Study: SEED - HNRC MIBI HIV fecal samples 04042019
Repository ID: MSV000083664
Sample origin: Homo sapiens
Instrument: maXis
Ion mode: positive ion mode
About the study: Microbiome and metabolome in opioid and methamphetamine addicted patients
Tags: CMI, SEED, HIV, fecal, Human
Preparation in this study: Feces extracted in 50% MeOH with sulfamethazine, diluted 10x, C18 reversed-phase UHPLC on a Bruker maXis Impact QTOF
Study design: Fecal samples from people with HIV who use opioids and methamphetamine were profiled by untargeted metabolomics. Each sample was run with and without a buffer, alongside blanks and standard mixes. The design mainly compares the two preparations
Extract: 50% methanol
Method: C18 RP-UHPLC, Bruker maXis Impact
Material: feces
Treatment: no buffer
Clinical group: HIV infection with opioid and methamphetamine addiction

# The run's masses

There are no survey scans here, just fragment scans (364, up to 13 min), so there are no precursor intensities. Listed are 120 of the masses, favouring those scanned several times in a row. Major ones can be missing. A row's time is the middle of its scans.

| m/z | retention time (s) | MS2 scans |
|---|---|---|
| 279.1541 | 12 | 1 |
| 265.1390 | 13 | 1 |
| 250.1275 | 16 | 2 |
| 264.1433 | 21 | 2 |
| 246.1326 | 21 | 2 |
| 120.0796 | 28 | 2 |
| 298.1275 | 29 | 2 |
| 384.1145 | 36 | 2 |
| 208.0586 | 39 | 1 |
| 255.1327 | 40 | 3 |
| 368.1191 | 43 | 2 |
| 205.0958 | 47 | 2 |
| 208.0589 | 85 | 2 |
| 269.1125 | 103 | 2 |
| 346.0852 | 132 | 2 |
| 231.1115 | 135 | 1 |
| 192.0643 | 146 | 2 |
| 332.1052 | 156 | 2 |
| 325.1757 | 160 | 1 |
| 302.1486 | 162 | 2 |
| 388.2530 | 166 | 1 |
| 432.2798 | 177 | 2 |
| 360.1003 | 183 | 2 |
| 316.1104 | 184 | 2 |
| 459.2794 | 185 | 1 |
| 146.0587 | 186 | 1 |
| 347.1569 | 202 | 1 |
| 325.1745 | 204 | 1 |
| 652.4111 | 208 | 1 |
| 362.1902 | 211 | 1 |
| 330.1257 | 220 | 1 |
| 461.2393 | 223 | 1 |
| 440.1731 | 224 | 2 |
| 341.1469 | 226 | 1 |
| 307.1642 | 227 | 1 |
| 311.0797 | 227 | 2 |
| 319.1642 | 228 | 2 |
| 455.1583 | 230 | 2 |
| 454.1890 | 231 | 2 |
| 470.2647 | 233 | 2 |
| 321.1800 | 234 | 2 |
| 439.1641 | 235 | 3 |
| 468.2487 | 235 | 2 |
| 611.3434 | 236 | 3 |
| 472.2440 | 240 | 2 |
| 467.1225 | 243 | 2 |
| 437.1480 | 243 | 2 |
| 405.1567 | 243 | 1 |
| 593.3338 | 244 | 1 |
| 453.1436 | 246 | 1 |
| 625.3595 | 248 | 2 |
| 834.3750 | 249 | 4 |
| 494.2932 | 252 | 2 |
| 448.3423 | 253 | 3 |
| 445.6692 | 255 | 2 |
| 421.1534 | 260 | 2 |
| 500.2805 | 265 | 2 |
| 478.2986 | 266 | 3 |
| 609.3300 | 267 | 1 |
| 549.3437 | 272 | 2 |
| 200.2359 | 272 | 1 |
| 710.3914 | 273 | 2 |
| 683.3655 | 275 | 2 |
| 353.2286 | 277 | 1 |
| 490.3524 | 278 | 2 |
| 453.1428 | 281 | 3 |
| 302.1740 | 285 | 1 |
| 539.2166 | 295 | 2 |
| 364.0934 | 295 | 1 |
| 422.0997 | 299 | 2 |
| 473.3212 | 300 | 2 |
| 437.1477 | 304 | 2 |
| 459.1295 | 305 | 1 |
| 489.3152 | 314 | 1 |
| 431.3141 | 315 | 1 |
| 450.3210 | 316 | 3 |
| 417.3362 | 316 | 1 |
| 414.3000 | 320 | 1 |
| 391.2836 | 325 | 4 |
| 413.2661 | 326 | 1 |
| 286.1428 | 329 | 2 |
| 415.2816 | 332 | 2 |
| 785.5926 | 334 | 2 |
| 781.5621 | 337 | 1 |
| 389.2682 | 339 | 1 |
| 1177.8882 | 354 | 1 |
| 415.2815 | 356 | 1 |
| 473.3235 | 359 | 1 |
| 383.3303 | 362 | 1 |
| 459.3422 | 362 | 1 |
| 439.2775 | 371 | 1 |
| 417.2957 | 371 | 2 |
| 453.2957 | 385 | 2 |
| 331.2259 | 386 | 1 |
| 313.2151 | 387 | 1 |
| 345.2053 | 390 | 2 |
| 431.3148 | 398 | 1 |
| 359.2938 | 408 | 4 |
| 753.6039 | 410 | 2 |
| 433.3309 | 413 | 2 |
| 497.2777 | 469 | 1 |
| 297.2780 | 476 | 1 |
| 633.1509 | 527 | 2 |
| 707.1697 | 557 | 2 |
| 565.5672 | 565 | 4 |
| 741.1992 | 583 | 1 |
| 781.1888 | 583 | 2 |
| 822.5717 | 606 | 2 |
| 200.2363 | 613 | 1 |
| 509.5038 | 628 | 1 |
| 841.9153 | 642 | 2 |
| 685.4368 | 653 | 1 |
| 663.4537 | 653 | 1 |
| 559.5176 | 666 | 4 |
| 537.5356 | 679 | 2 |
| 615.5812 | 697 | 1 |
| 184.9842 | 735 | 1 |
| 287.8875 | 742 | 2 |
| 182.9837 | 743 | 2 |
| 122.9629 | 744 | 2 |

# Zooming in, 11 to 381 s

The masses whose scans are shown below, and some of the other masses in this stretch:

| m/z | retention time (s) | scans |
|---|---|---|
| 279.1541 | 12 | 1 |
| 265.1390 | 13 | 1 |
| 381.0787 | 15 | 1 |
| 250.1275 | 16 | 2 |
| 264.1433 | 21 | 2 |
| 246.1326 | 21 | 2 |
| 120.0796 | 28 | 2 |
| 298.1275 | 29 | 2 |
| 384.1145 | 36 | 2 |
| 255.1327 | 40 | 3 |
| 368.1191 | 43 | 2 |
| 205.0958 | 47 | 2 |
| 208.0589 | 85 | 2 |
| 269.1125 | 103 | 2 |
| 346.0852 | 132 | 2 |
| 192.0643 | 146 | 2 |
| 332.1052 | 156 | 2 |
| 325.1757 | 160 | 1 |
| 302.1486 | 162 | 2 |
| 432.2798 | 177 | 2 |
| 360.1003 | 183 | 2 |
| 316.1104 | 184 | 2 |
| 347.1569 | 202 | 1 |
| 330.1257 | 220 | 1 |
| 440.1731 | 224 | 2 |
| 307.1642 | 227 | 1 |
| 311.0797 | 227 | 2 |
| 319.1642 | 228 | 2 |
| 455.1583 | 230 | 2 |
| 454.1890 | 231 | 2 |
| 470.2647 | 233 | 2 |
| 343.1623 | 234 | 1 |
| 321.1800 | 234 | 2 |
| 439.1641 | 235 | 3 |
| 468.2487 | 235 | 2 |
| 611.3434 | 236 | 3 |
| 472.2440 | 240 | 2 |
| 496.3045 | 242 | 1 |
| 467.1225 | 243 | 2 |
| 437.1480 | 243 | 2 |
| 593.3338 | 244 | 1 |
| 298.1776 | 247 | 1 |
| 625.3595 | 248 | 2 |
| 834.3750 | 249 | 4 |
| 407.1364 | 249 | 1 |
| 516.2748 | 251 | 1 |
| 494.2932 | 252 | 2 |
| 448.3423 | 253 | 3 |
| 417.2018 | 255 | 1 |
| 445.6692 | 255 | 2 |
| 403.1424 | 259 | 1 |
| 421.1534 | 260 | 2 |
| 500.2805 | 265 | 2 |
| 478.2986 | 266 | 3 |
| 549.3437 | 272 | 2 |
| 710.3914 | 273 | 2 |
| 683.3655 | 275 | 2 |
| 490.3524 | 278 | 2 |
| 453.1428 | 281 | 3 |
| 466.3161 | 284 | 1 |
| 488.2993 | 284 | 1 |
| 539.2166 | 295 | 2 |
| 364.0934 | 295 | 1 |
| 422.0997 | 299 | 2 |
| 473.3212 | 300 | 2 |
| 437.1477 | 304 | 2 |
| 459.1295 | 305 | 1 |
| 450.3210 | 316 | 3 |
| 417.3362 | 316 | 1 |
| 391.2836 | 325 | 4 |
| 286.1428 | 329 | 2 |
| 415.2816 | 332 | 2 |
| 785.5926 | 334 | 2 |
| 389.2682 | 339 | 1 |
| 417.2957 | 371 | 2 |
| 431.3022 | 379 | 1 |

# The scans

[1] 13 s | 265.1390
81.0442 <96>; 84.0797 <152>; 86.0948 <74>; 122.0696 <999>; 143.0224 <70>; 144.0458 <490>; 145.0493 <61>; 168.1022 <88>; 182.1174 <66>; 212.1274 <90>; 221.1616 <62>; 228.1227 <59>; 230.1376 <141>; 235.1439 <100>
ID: Low-mass fragments fit 86.0948 C5H12N+, 84.0797 C5H10N+. Commonly read as 84.0797 (lysine or pipecolate immonium), though other structures fit.

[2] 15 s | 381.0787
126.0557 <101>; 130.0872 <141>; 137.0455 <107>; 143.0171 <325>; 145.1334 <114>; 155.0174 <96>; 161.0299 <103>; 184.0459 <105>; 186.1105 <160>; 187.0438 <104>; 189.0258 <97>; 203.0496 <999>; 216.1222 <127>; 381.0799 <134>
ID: Low-mass fragments fit 145.1334 C7H17N2O+.

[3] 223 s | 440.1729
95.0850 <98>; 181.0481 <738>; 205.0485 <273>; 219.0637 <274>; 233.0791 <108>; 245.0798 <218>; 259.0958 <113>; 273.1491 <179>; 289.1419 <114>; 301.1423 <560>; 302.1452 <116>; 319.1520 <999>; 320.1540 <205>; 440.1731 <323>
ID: Ion formula probably C21H30NO7S+. (p = 0.69).
Fragment ions: 95.0850 = C7H11+; 181.0481 = C9H9O4+; 205.0485 = C11H9O4+; 219.0637 = C12H11O4+; 233.0791 = C13H13O4+; 245.0798 = C14H13O4+; 273.1491 = C14H25O3S+; 289.1419 = C17H21O4+; 319.1520 = C18H23O5+; 440.1731 = C21H30NO7S+ precursor

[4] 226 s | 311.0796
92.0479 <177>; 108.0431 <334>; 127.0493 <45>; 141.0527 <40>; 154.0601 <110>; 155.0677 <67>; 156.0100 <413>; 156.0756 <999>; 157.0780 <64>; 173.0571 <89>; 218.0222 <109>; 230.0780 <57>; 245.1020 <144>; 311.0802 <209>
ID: [M+H]+ of C12H14N4O4S, probably Sulfadimethoxine, COc1cc(NS(=O)(=O)c2ccc(N)cc2)nc(OC)n1. (p = 0.79). Class: Benzene and substituted derivatives.
Candidates for C12H14N4O4S [M+H]+, with the chance of each: Sulfadimethoxine, COc1cc(NS(=O)(=O)c2ccc(N)cc2)nc(OC)n1, p=0.79; sulphamoprine, COc1cc(OC)nc(NS(=O)(=O)c2ccc(N)cc2)n1, p=0.09; Sulfadoxine, COc1ncnc(NS(=O)(=O)c2ccc(N)cc2)c1OC, p=0.05; other, p=0.07
Fragment ions: 92.0479 = C6H6N+ (*c1ccc(N)cc1); 108.0431 = C6H6NO+; 127.0493 = C5H7N2O2+; 154.0601 = C6H8N3O2+ (*Nc1cc(OC)nc(OC)n1); 156.0100 = C6H6NO2S+ (*S(=O)(=O)c1ccc(N)cc1); 156.0756 = C6H10N3O2+ (*Nc1cc(OC)nc(OC)n1); 218.0222 = C6H8N3O4S+ (*S(=O)(=O)Nc1cc(OC)nc(OC)n1); 245.1020 = C12H13N4O2+ (H2O2S lost); 311.0802 = C12H15N4O4S+ precursor

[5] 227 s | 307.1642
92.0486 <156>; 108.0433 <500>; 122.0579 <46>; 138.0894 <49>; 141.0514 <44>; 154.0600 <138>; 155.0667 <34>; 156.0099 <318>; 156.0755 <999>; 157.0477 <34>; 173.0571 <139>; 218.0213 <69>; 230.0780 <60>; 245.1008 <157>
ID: Composition C16H23N2O4+; not identified further. A better scan would help confirm this. Some main peaks are unassigned, so the spectrum may be mixed.

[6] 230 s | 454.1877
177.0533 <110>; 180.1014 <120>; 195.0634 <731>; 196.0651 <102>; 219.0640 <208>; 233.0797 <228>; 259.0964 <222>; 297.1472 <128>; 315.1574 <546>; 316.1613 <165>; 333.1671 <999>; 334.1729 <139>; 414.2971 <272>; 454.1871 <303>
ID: Ranked ion formulas (unconfirmed): C25H28NO7+ 0.25.

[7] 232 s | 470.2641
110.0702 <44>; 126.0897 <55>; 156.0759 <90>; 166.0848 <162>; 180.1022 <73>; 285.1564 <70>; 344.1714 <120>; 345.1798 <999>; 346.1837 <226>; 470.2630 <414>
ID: Ranked ion formulas (unconfirmed): C26H36N3O5+ 0.22.

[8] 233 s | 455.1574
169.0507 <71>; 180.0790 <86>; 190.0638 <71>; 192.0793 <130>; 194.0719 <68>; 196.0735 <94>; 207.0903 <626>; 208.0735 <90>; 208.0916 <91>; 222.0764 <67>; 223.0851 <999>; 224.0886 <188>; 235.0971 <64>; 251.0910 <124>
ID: Ion formula probably C22H24ClN6O3+. (p = 0.69).
Fragment ions: 180.0790 = C13H10N+; 190.0638 = C14H8N+; 192.0793 = C14H10N+; 194.0719 = C11H13ClN+

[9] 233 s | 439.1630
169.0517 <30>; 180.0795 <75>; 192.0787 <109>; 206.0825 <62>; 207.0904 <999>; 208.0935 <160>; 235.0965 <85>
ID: [M+H]+ of C22H23ClN6O2; a weak lead is CC(O)CCc1nc(Cl)c(CO)n1Cc1ccc(-c2ccccc2-c2nn[nH]n2)cc1 or something close to it. (p = 0.52).
Candidates for C22H23ClN6O2 [M+H]+, with the chance of each: CC(O)CCc1nc(Cl)c(CO)n1Cc1ccc(-c2ccccc2-c2nn[nH]n2)cc1, p=0.41; CCCC(O)c1nc(Cl)c(CO)n1Cc1ccc(-c2ccccc2-c2nn[nH]n2)cc1, p=0.06; other, p=0.53
Fragment ions: 180.0795 = C13H10N+

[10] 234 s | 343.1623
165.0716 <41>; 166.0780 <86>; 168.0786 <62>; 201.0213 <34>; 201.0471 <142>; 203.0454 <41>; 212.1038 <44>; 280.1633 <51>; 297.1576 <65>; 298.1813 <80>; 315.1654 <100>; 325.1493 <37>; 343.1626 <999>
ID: Ion formula probably C17H24N2NaO4+. A better scan would help confirm this.

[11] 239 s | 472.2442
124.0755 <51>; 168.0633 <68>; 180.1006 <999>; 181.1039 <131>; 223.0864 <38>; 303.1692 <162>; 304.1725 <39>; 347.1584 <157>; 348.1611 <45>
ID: Low-mass fragments fit 124.0755 C7H10NO+. Ranked ion formulas (unconfirmed): C25H34N3O6+ 0.10.

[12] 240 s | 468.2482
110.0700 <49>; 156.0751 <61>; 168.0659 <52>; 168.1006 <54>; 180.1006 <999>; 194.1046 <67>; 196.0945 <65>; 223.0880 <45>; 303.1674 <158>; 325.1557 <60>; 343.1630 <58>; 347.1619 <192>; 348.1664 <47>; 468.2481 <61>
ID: Ion formula probably C26H34N3O5+. (p = 0.77).
Fragment ions: 110.0700 = C5H8N3+; 156.0751 = C6H10N3O2+; 168.1006 = C9H14NO2+; 180.1006 = C10H14NO2+; 196.0945 = C10H14NO3+; 303.1674 = C17H23N2O3+; 325.1557 = C24H21O+; 343.1630 = C19H23N2O4+; 347.1619 = C23H23O3+; 468.2481 = C26H34N3O5+ precursor

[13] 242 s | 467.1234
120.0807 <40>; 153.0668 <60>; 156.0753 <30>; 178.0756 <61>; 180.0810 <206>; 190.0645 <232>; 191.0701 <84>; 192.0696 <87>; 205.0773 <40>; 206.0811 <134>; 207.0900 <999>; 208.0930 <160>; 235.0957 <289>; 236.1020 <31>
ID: Ion formula probably C22H20ClN6O4+. (p = 0.68).
Candidates for C22H19ClN6O4 [M+H]+, with the chance of each: O=Cc1c(Cl)nc(C(O)CCC(=O)O)n1Cc1ccc(-c2ccccc2-c2nn[nH]n2)cc1 (in silico), p=0.10; other, p=0.90
Fragment ions: 120.0807 = C8H10N+; 190.0645 = C14H8N+; 206.0811 = C11H12NO3+; 207.0900 = C14H11N2+

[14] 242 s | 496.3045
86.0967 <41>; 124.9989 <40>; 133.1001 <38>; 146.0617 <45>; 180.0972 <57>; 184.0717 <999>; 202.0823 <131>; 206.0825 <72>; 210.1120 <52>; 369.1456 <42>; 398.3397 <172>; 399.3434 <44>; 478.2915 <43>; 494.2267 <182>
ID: Tentatively the lipid PC 15:0 (C23H46NO8P, [M+H]+). (p = 0.89).
Fragment ions: 86.0967 = C5H12N+; 184.0717 = C5H15NO4P+; 202.0823 = C5H17NO5P+; 210.1120 = C11H16NO3+; 478.2915 = C23H45NO7P+ (H2O lost)

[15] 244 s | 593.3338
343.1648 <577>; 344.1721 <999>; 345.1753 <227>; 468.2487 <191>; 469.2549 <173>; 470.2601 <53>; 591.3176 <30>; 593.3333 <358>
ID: Likely formula C33H44N4O6 ([M+H]+, ion C33H45N4O6+). (p = 0.74). Class: Tetrapyrroles and derivatives.
Candidates for C33H44N4O6 [M+H]+, with the chance of each: CCC1=C(C)C(Cc2[nH]c(C=C3N=C(CC4NC(=O)C(C)C4CC)C(C)=C3CCC(=O)O)c(CCC(=O)O)c2C)NC1=O (in silico), p=0.16; other, p=0.84
Fragment ions: 344.1721 = C22H22N3O+; 469.2549 = C28H37O6+; 593.3333 = C33H45N4O6+ precursor

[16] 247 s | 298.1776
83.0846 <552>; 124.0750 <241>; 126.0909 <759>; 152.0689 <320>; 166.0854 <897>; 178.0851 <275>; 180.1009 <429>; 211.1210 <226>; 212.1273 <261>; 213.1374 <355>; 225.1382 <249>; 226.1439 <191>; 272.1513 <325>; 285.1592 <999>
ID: Low-mass fragments fit 83.0846 C6H11+.

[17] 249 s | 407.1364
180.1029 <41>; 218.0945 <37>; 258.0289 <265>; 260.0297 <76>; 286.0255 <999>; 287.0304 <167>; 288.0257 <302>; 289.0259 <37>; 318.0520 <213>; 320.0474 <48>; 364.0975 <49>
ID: C20H23ClN2O5, seen as [M+H]+; assigned to Amlodipine metabolite M9, CCOC(=O)c1c(COCCN)nc(C)c(C(=O)OC)c1-c1ccccc1Cl. Some main peaks are unassigned, so the spectrum may be mixed.

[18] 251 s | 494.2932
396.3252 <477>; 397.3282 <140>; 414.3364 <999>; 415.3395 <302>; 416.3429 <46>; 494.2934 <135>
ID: Likely formula C27H43NO5S ([M+H]+, ion C27H44NO5S+). (p = 0.81).
Fragment ions: 396.3252 = C27H42NO+ (H2O4S lost); 414.3364 = C27H44NO2+ (SO3 lost); 494.2934 = C27H44NO5S+ precursor

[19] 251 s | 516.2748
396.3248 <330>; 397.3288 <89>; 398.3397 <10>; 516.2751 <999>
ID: Comes out with scan 18, and the two masses fit one molecule, C27H43NO5S, as [M+H]+ there and [M+Na]+ here. So this ion is probably C27H43NNaO5S+.

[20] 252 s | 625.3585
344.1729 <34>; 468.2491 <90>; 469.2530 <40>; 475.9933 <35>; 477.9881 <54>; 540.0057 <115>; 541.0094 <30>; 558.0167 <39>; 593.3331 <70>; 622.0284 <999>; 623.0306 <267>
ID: Composition C34H49N4O7+; not identified further. A better scan would help confirm this. Some main peaks are unassigned, so the spectrum may be mixed.

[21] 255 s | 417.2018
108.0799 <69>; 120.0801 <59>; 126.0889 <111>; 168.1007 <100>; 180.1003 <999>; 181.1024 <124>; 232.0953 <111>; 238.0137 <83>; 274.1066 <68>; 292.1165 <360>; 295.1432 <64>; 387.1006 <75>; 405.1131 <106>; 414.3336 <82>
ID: Low-mass fragments fit 120.0801 C8H10N+, 108.0799 C7H10N+.

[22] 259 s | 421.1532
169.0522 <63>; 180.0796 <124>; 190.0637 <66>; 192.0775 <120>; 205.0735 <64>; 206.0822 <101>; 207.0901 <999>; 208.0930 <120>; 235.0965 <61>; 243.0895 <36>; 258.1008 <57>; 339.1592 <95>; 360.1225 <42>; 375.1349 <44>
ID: Neutral formula C22H21ClN6O ([M+H]+); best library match Losartan Carboxaldehyde, SMILES CCCCc1nc(Cl)c(C=O)n1Cc1ccc(-c2ccccc2-c2nn[nH]n2)cc1. (Azoles).
Fragment ions: 169.0522 = C8H10ClN2+; 180.0796 = C13H10N+; 190.0637 = C14H8N+; 205.0735 = C14H9N2+; 207.0901 = C14H11N2+; 243.0895 = C17H11N2+; 339.1592 = C22H19N4+ (H3ClN2O lost)

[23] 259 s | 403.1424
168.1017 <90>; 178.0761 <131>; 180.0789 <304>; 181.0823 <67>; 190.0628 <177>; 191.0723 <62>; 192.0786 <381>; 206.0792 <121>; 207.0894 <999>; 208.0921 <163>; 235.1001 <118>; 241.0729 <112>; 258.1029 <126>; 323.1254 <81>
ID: Appears at about the same time as scan 22, and the two masses fit one molecule, C22H21ClN6O, as [M+H]+ there and [M+H-H2O]+ here. That would make the ion C22H20ClN6+.
Fragment ions: 180.0789 = C13H10N+; 190.0628 = C14H8N+; 192.0786 = C14H10N+; 207.0894 = C14H11N2+; 241.0729 = C17H9N2+; 258.1029 = C16H17ClN+

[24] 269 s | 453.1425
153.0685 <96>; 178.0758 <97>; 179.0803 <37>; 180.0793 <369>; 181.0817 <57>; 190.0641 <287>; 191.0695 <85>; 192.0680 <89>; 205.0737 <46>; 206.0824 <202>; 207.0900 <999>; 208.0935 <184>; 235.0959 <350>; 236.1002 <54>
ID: Composition C22H22ClN6O3+; not identified further. (p = 0.93).
Fragment ions: 153.0685 = C12H9+; 180.0793 = C13H10N+; 190.0641 = C14H8N+; 207.0900 = C14H11N2+; 235.0959 = C14H11N4+

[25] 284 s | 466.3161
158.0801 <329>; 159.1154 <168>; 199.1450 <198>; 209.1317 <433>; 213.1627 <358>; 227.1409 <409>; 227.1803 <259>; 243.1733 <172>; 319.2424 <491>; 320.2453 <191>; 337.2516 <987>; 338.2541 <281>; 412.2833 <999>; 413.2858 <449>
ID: [M+H]+ of C26H43NO6, probably glycocholic acid, CC(CCC(=O)NCC(=O)O)C1CCC2C3C(O)CC4CC(O)CCC4(C)C3CC(O)C12C. (p = 0.88). Class: Steroids and steroid derivatives.
Candidates for C26H43NO6 [M+H]+, with the chance of each: glycocholic acid, CC(CCC(=O)NCC(=O)O)C1CCC2C3C(O)CC4CC(O)CCC4(C)C3CC(O)C12C, p=0.88; other, p=0.12
Fragment ions: 158.0801 = C7H12NO3+ (*C(C)CCC(=O)NCC(=O)O); 159.1154 = C12H15+; 209.1317 = C16H17+; 213.1627 = C16H21+; 227.1409 = C16H19O+; 243.1733 = C17H23O+; 337.2516 = C24H33O+; 412.2833 = C26H38NO3+ (3 H2O lost)

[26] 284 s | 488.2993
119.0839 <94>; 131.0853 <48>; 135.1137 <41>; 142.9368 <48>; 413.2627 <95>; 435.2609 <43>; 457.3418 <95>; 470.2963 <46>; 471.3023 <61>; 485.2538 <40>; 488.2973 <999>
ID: Appears at about the same time as scan 25, and together they fit one molecule, C26H43NO6, as [M+H]+ there and [M+Na]+ here. That would make the ion C26H43NNaO6+.

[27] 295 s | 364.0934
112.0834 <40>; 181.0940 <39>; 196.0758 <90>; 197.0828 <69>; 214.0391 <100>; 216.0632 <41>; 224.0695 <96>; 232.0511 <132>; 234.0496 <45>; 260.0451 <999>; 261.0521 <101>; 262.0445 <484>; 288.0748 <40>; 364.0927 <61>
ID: Tentatively CCOC(=O)c1c(-c2ccccc2Cl)cc(C)nc1COCC(=O)O (C18H18ClNO5, [M+H]+). (p = 0.64).
Candidates for C18H18ClNO5 [M+H]+, with the chance of each: CCOC(=O)c1c(-c2ccccc2Cl)cc(C)nc1COCC(=O)O, p=0.64; other, p=0.36
Fragment ions: 196.0758 = C13H10NO+; 214.0391 = C13H9ClN+; 224.0695 = C14H10NO2+; 232.0511 = C13H11ClNO+; 234.0496 = C9H13ClNO4+; 260.0451 = C14H11ClNO2+; 261.0521 = C11H14ClO5+; 262.0445 = C10H13ClNO5+; 364.0927 = C18H19ClNO5+ precursor

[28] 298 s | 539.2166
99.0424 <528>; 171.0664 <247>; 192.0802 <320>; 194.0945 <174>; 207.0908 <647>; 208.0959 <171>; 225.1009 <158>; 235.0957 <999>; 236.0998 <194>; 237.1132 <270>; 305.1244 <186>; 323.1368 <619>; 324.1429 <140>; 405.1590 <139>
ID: Ranked ion formulas (unconfirmed): C32H31N2O6+ 0.56. The first would be C32H30N2O6 as [M+H]+. Assuming C32H31N2O6+: fragments: 405.1590 C27H21N2O2+, 323.1368 C19H19N2O3+, 305.1244 C19H17N2O2+, 235.0957 C13H15O4+, 225.1009 C14H13N2O+, 207.0908 C14H11N2+, 194.0945 C14H12N+, 192.0802 C14H10N+, 99.0424 C5H7O2+.

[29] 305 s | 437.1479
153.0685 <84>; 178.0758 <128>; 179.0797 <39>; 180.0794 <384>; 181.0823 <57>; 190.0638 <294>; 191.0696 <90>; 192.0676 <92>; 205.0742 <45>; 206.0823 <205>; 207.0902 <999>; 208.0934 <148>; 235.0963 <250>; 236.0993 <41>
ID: Losartan carboxylic acid, C22H21ClN6O2, [M+H]+, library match (level 2). SMILES CCCCc1nc(Cl)c(C(=O)O)n1Cc1ccc(-c2ccccc2-c2nn[nH]n2)cc1. Class: Benzenoids / Benzene and substituted derivatives.
Fragment ions: 153.0685 = C12H9+; 180.0794 = C13H10N+; 190.0638 = C14H8N+; 205.0742 = C14H9N2+; 207.0902 = C14H11N2+

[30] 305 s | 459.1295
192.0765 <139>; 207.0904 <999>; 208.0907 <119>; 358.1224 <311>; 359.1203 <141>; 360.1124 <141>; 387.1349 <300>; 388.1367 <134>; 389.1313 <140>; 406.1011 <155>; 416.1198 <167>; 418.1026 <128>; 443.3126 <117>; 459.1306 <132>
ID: Appears at about the same time as scan 29, and together they fit one molecule, C22H21ClN6O2, as [M+H]+ there and [M+Na]+ here. [M+Na]+ of C22H21ClN6O2, probably Losartan carboxylic acid, CCCCc1nc(Cl)c(C(=O)O)n1Cc1ccc(-c2ccccc2-c2nn[nH]n2)cc1. (p = 0.82). Class: Benzene and substituted derivatives.
Candidates for C22H21ClN6O2 [M+Na]+, with the chance of each: Losartan carboxylic acid, CCCCc1nc(Cl)c(C(=O)O)n1Cc1ccc(-c2ccccc2-c2nn[nH]n2)cc1, p=0.82; CCCCc1nc(Cl)c(C(=O)O)n1C(c1ccccc1)c1ccccc1-c1nn[nH]n1, p=0.05; other, p=0.13
Fragment ions: 358.1224 = C18H17N5NaO2+; 387.1349 = C21H21ClN4Na+ (CN2O2 lost); 416.1198 = C21H20ClN5NaO+ (HNCO lost); 459.1306 = C22H21ClN6NaO2+ precursor

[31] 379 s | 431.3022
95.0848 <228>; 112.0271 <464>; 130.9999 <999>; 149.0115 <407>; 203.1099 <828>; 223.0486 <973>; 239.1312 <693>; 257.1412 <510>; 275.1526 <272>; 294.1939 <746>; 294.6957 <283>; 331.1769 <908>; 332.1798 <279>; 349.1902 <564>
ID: Low-mass fragments fit 95.0848 C7H11+.

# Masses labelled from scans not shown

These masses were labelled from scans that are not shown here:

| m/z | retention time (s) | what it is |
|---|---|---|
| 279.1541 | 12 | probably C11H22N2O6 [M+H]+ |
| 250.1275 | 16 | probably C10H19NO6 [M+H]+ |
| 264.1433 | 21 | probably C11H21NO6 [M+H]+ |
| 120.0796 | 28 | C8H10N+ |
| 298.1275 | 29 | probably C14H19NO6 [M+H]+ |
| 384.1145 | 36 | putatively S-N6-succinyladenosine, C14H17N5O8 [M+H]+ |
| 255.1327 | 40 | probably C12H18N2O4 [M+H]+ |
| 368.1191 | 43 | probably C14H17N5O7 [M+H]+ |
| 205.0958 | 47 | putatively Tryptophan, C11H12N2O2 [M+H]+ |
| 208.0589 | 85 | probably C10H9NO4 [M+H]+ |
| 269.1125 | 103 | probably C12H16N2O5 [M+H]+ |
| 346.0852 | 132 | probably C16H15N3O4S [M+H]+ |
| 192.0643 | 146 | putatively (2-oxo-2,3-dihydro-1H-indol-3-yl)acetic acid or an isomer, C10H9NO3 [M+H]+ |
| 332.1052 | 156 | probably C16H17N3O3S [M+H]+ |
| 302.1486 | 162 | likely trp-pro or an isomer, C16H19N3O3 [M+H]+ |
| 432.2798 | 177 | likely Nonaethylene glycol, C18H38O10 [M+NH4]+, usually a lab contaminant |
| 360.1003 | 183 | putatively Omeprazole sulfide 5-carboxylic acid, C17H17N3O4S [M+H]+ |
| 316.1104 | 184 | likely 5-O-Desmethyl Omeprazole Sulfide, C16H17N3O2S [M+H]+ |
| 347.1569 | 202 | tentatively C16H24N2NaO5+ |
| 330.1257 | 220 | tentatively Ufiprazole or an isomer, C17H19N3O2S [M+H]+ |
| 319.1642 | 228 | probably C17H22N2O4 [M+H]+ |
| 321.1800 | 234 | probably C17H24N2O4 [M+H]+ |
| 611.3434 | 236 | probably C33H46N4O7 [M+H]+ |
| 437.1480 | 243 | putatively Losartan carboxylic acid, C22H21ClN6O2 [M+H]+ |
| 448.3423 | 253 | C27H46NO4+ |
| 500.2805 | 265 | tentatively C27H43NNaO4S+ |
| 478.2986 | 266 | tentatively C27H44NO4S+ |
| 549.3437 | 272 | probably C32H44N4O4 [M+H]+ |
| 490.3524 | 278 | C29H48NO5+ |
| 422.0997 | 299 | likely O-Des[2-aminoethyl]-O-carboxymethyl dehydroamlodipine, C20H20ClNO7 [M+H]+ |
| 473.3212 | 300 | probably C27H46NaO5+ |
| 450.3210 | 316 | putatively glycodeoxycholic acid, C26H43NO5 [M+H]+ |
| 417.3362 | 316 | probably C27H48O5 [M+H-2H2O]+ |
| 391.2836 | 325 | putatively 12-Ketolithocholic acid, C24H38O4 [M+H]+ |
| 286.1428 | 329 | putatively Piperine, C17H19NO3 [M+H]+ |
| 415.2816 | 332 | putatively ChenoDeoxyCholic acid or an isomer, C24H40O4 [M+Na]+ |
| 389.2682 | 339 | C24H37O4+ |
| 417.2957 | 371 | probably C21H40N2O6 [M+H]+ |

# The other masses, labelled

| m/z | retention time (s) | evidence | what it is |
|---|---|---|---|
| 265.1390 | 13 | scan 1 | no label |
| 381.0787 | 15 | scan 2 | no label |
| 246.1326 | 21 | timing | probably [M+H-H2O]+ of the molecule that gives 264.1433 (C11H21NO6) |
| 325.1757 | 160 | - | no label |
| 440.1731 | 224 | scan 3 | tentatively C21H30NO7S+ |
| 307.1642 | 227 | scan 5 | probably C16H23N2O4+ (the spectrum may be mixed) |
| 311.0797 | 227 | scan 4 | likely Sulfadimethoxine, C12H14N4O4S [M+H]+, often an added standard |
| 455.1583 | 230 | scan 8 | tentatively C22H24ClN6O3+ |
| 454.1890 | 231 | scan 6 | no label |
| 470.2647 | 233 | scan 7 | no label |
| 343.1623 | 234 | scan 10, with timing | probably [M+Na]+ of the molecule that gives 321.1800 (C17H24N2O4) |
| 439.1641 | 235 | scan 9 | tentatively CC(O)CCc1nc(Cl)c(CO)n1Cc1ccc(-c2ccccc2-c2nn[nH]n2)cc1 or an isomer, C22H23ClN6O2 [M+H]+ |
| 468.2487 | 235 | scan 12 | tentatively C26H34N3O5+ |
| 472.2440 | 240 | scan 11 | no label |
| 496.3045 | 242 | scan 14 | tentatively PC 15:0, C23H46NO8P [M+H]+ |
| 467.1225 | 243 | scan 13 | tentatively C22H20ClN6O4+ |
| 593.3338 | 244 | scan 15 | probably C33H44N4O6 [M+H]+ |
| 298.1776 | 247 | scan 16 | no label |
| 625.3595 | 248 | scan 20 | probably C34H49N4O7+ (the spectrum may be mixed) |
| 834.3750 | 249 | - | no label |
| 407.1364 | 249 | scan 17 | likely Amlodipine metabolite M9, C20H23ClN2O5 [M+H]+ (the spectrum may be mixed) |
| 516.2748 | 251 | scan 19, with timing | probably [M+Na]+ of the molecule that gives 494.2932 (C27H43NO5S) |
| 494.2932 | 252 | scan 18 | probably C27H43NO5S [M+H]+ |
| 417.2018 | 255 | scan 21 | no label |
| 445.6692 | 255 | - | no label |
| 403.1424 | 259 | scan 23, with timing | probably [M+H-H2O]+ of the molecule that gives 421.1534 (putatively Losartan Carboxaldehyde) |
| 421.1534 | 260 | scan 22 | putatively Losartan Carboxaldehyde, C22H21ClN6O [M+H]+ |
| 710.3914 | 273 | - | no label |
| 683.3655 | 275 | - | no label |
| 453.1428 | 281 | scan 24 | C22H22ClN6O3+ |
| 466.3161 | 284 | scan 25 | likely glycocholic acid, C26H43NO6 [M+H]+ |
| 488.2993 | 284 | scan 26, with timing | probably [M+Na]+ of the molecule that gives 466.3161 (likely glycocholic acid) |
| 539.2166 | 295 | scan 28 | no label |
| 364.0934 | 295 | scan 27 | tentatively CCOC(=O)c1c(-c2ccccc2Cl)cc(C)nc1COCC(=O)O, C18H18ClNO5 [M+H]+ |
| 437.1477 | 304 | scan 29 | putatively Losartan carboxylic acid, C22H21ClN6O2 [M+H]+ |
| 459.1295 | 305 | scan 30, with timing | probably [M+Na]+ of the molecule that gives 437.1477 (putatively Losartan carboxylic acid) |
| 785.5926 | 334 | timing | probably [2M+H]+ of the molecule that gives 415.2816 (putatively ChenoDeoxyCholic acid or an isomer) |
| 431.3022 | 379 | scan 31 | no label |

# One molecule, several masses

- At 21 s, 2 masses probably come from one molecule, C11H21NO6: 264.1433 [M+H]+ and 246.1326 [M+H-H2O]+.
- At 234 s, 2 masses probably come from one molecule, C17H24N2O4: 321.1800 [M+H]+ and 343.1623 [M+Na]+.
- At 252 s, 2 masses probably come from one molecule, C27H43NO5S: 494.2932 [M+H]+ and 516.2748 [M+Na]+.
- At 260 s, 2 masses probably come from one molecule, putatively Losartan Carboxaldehyde (C22H21ClN6O): 421.1534 [M+H]+ and 403.1424 [M+H-H2O]+.
- At 284 s, 2 masses probably come from one molecule, likely glycocholic acid (C26H43NO6): 466.3161 [M+H]+ and 488.2993 [M+Na]+.
- At 304 s, 2 masses probably come from one molecule, putatively Losartan carboxylic acid (C22H21ClN6O2): 437.1477 [M+H]+ and 459.1295 [M+Na]+.
- At 332 s, 2 masses probably come from one molecule, putatively ChenoDeoxyCholic acid or an isomer (C24H40O4): 415.2816 [M+Na]+ and 785.5926 [2M+H]+.